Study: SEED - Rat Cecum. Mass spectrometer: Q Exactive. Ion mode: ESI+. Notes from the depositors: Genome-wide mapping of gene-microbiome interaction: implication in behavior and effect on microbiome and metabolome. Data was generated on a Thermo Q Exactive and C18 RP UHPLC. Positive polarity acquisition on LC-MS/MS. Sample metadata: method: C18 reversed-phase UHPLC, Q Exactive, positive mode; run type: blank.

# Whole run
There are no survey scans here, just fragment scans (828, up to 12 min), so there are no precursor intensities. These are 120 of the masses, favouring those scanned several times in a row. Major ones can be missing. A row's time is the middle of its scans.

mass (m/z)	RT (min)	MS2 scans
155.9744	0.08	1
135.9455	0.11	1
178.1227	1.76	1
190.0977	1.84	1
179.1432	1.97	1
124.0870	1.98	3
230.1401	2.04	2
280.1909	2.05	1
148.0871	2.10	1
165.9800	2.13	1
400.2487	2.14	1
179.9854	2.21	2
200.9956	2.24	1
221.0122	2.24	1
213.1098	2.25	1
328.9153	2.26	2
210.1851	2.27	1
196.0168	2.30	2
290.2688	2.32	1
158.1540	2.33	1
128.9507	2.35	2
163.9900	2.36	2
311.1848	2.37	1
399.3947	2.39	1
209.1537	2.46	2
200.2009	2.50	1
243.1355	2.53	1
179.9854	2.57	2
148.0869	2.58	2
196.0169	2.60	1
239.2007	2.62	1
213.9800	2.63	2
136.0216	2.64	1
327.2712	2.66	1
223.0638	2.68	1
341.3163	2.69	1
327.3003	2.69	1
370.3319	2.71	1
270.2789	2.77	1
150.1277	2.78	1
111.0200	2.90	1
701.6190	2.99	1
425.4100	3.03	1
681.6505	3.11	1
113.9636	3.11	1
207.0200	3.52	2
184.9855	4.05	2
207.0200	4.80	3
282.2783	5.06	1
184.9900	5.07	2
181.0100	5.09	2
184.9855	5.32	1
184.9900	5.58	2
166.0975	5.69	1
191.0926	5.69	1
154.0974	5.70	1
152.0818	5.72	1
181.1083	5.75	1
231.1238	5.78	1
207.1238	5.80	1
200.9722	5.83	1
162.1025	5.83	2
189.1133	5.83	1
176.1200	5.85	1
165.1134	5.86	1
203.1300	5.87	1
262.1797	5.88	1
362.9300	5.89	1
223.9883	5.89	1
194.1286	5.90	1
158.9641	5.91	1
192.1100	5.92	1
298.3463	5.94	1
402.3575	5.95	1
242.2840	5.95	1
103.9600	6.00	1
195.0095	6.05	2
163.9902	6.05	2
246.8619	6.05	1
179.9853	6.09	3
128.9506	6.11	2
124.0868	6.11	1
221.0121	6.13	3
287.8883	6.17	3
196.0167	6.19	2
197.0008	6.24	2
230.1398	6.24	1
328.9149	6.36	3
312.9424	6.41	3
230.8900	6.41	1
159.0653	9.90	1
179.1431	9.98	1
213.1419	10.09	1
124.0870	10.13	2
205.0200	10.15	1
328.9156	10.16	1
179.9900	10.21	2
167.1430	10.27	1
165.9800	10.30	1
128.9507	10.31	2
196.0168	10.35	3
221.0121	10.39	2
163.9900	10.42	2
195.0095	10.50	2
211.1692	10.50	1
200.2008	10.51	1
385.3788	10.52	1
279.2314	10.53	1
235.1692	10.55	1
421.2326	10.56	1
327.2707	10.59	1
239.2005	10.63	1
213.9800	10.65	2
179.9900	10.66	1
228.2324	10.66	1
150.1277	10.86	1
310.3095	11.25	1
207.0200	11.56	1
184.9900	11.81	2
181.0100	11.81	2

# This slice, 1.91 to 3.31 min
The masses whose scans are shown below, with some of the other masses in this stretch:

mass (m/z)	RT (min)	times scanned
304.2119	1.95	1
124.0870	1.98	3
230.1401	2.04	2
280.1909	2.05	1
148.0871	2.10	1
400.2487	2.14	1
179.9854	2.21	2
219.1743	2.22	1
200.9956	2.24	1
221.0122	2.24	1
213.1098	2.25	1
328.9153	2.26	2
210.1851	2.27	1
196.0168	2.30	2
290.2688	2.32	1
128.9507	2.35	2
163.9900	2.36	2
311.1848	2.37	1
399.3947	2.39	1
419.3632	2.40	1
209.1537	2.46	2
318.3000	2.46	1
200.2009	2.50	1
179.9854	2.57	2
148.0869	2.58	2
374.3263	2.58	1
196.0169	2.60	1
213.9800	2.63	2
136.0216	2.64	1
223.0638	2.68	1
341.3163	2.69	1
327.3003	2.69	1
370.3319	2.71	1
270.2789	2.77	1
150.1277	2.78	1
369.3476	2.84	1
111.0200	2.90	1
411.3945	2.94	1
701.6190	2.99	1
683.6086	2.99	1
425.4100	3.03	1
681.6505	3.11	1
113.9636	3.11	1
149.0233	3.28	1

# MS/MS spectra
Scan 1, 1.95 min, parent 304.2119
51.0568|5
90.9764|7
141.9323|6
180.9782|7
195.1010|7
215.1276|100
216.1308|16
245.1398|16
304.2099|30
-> Tentative formulas, best first: C15H30NO5+ 0.08. Mass differences fit C3H9N to 245.1398.

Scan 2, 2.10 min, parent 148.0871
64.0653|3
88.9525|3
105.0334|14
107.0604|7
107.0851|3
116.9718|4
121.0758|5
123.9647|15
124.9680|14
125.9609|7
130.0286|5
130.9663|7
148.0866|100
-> Ion formula probably C8H10N3+. Possibly formed in the source.

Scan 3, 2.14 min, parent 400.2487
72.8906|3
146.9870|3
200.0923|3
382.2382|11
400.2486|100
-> Ion formula probably C24H34NO4+. Estimated probability 0.52.
Fragment ions:
  200.0923 = C9H14NO4+
  382.2382 = C24H32NO3+ loss of H2O
  400.2486 = C24H34NO4+ precursor

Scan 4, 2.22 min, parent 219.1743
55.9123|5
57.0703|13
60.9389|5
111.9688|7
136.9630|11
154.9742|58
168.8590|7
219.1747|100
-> Ion formula probably C15H23O+. This ion alone may not settle the call.

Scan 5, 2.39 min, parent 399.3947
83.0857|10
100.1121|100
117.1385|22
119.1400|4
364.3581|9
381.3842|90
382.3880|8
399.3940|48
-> Likely formula C24H50N2O2 ([M+H]+, ion C24H51N2O2+). Estimated probability 1.00. Likely class: Fatty Acyls.
Fragment ions:
  83.0857 = C6H11+
  100.1121 = C6H14N+
  117.1385 = C6H17N2+
  364.3581 = C24H46NO+ loss of H2O + NH3
  381.3842 = C24H49N2O+ loss of H2O
  399.3940 = C24H51N2O2+ precursor

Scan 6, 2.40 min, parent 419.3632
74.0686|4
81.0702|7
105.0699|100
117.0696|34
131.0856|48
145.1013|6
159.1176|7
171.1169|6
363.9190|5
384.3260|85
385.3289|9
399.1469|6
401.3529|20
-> Likely formula C26H46N2O2 ([M+H]+, ion C26H47N2O2+). Estimated probability 0.83.
Fragment ions:
  81.0702 = C6H9+
  105.0699 = C8H9+
  117.0696 = C9H9+
  131.0856 = C10H11+
  145.1013 = C11H13+
  159.1176 = C12H15+
  171.1169 = C13H15+
  384.3260 = C26H42NO+ loss of H2O + NH3
  401.3529 = C26H45N2O+ loss of H2O

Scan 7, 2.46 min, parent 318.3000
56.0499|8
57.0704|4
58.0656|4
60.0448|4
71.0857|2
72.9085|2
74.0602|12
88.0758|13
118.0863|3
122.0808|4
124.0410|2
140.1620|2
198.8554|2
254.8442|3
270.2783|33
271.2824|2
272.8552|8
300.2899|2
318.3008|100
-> The ion is C18H40NO3+. Estimated probability 0.98. Likely class: Organonitrogen compounds.
Fragment ions:
  56.0499 = C3H6N+
  57.0704 = C4H9+
  58.0656 = C3H8N+
  60.0448 = C2H6NO+
  71.0857 = C5H11+
  74.0602 = C3H8NO+
  88.0758 = C4H10NO+
  118.0863 = C5H12NO2+
  122.0808 = C4H12NO3+ loss of C14H28
  270.2783 = C17H36NO+ loss of CH4O2
  300.2899 = C18H38NO2+ loss of H2O
  318.3008 = C18H40NO3+ precursor

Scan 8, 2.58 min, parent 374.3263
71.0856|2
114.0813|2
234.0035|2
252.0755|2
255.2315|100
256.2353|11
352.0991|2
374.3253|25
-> [M]+ of C21H44NO4; a weak lead is bis(2-hydroxyethyl)-methyl-(2-tetradecanoyloxyethyl)azanium, CCCCCCCCCCCCCC(=O)OCC[N+](C)(CCO)CCO or something close to it. Estimated probability 0.60.
Fragment ions:
  255.2315 = C16H31O2+ loss of C5H13NO2
  374.3253 = C21H44NO4+ precursor

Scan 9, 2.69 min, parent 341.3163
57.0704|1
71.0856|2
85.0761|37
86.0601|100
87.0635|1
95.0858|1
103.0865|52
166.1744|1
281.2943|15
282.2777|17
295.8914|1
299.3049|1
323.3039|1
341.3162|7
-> Likely formula C20H40N2O2 ([M+H]+, ion C20H41N2O2+). Estimated probability 0.99.
Fragment ions:
  85.0761 = C4H9N2+
  86.0601 = C4H8NO+
  103.0865 = C4H11N2O+
  281.2943 = C18H37N2+ loss of C2H4O2
  341.3162 = C20H41N2O2+ precursor
Structure candidates for C20H40N2O2 [M+H]+, most likely first:
  0.20 CCCCCCCCCCCCCCCC(=O)NCCNC(C)=O (in silico)
  0.80 none of these

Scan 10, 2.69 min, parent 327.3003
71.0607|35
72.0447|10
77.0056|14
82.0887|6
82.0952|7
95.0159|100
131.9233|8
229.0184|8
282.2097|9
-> Ion formula probably C19H39N2O2+. Some main peaks are unassigned, so the spectrum may be mixed.

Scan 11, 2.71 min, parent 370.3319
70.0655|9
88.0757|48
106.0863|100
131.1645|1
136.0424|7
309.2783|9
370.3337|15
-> Lipid FA 18:1 amide of diethanolamine (C22H43NO3, [M+H]+); chains and positions are not fixed. Estimated probability 0.92.
Fragment ions:
  70.0655 = C4H8N+
  88.0757 = C4H10NO+
  106.0863 = C4H12NO2+
  309.2783 = C20H37O2+ loss of C2H7NO
  370.3337 = C22H44NO3+ precursor

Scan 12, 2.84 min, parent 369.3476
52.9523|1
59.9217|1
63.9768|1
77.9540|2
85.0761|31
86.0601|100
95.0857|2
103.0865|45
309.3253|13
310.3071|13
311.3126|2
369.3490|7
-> Likely formula C22H44N2O2 ([M+H]+, ion C22H45N2O2+). Estimated probability 0.98.
Fragment ions:
  85.0761 = C4H9N2+
  86.0601 = C4H8NO+
  103.0865 = C4H11N2O+
  309.3253 = C20H41N2+ loss of C2H4O2
  369.3490 = C22H45N2O2+ precursor
Structure candidates for C22H44N2O2 [M+H]+, most likely first:
  0.17 CCCCCCCCCCCCCCCCCC(=O)NCCNC(C)=O (in silico)
  0.83 none of these

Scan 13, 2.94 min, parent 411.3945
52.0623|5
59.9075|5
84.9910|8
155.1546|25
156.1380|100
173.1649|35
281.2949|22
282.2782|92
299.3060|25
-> Likely formula C25H50N2O2 ([M+H]+, ion C25H51N2O2+). Estimated probability 0.99. Likely class: Fatty Acyls.
Fragment ions:
  155.1546 = C9H19N2+
  156.1380 = C9H18NO+
  173.1649 = C9H21N2O+
  281.2949 = C18H37N2+ loss of C7H14O2
  282.2782 = C18H36NO+ loss of C7H15NO
  299.3060 = C18H39N2O+ loss of C7H12O
Structure candidates for C25H50N2O2 [M+H]+, most likely first:
  0.13 CCCCCCCCCCCCCCCC(=O)NCCNC(=O)CCCCCC (in silico)
  0.87 none of these

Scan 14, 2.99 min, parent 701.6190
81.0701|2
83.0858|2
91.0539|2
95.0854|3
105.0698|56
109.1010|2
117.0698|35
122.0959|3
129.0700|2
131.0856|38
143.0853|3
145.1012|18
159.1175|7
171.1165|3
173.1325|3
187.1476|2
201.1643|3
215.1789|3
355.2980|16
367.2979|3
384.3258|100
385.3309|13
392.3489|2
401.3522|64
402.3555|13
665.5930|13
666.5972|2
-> [M+H]+ of C44H80N2O4; a weak lead is CCCCCCC(O)CCCCCCCCCCC(=O)NCc1cccc(CNC(=O)CCCCCCCCCCC(O)CCCCCC)c1 or something close to it. Estimated probability 0.53. Likely class: Fatty Acyls.
Fragment ions:
  105.0698 = C8H9+
  117.0698 = C9H9+
  131.0856 = C10H11+
  145.1012 = C11H13+
  159.1175 = C12H15+
  355.2980 = C25H39O+
  384.3258 = C26H42NO+
  401.3522 = C26H45N2O+

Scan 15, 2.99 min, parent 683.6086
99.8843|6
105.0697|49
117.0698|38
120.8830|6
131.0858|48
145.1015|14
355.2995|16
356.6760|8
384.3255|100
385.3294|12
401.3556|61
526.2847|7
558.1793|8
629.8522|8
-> Elutes with scan 14, and together they fit one molecule, C44H80N2O4, as [M+H]+ there and [M+H-H2O]+ here. Without that clue: Unassigned.

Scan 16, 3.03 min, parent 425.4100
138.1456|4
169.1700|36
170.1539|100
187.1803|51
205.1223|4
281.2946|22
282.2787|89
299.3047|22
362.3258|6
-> Likely formula C26H52N2O2 ([M+H]+, ion C26H53N2O2+). Estimated probability 0.99.
Fragment ions:
  169.1700 = C10H21N2+
  170.1539 = C10H20NO+
  187.1803 = C10H23N2O+
  281.2946 = C18H37N2+ loss of C8H16O2
  282.2787 = C18H36NO+ loss of C8H17NO
  299.3047 = C18H39N2O+ loss of C8H14O
Structure candidates for C26H52N2O2 [M+H]+, most likely first:
  0.20 CCCCCCCCCCCCCCCC(=O)NCCNC(=O)CCCCCCC (in silico)
  0.80 none of these

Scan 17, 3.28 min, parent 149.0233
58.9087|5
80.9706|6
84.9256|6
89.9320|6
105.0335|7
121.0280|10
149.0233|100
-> The ion is C8H5O3+.

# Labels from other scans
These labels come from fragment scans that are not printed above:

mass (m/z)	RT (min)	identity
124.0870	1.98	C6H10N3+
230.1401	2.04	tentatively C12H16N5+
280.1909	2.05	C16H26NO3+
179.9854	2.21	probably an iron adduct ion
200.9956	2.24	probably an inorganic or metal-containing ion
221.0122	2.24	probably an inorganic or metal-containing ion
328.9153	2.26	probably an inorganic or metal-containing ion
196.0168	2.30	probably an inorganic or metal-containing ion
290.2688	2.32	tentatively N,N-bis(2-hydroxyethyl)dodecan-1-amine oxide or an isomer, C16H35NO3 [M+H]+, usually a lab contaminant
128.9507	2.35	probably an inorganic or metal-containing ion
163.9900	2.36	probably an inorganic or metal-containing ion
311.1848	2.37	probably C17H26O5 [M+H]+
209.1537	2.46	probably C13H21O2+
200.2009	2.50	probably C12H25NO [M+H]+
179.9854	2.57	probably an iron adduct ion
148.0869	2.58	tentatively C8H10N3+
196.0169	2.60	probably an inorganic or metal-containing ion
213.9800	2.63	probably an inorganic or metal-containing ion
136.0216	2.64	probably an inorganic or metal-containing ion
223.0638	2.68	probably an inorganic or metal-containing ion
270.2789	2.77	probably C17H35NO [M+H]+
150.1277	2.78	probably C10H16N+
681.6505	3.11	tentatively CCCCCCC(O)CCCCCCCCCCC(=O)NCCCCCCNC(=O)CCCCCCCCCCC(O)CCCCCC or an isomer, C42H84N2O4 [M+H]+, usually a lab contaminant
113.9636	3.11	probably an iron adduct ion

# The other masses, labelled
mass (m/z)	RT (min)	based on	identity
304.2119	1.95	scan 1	no label
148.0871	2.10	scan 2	tentatively C8H10N3+
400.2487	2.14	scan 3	tentatively C24H34NO4+
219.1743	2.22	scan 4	tentatively C15H23O+
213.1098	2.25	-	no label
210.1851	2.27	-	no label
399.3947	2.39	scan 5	probably C24H50N2O2 [M+H]+
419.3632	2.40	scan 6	probably C26H46N2O2 [M+H]+
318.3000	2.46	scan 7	C18H40NO3+
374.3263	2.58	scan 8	tentatively bis(2-hydroxyethyl)-methyl-(2-tetradecanoyloxyethyl)azanium or an isomer, C21H44NO4 [M]+, usually a lab contaminant
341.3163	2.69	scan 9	probably C20H40N2O2 [M+H]+
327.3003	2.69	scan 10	tentatively C19H39N2O2+ (the spectrum may be mixed)
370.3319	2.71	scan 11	FA 18:1 amide of diethanolamine, C22H43NO3 [M+H]+, usually a lab contaminant
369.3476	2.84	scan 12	probably C22H44N2O2 [M+H]+
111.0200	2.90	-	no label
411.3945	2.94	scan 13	probably C25H50N2O2 [M+H]+
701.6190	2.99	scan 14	tentatively CCCCCCC(O)CCCCCCCCCCC(=O)NCc1cccc(CNC(=O)CCCCCCCCCCC(O)CCCCCC)c1 or an isomer, C44H80N2O4 [M+H]+, usually a lab contaminant
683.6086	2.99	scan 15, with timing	probably [M+H-H2O]+ of the molecule that gives 701.6190 (C44H80N2O4), usually a lab contaminant
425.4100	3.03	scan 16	probably C26H52N2O2 [M+H]+
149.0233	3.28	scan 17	probably C8H5O3+

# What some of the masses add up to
- At 2.99 min, 2 masses probably come from one molecule, tentatively CCCCCCC(O)CCCCCCCCCCC(=O)NCc1cccc(CNC(=O)CCCCCCCCCCC(O)CCCCCC)c1 or an isomer (C44H80N2O4), usually a lab contaminant: 701.6190 [M+H]+ and 683.6086 [M+H-H2O]+.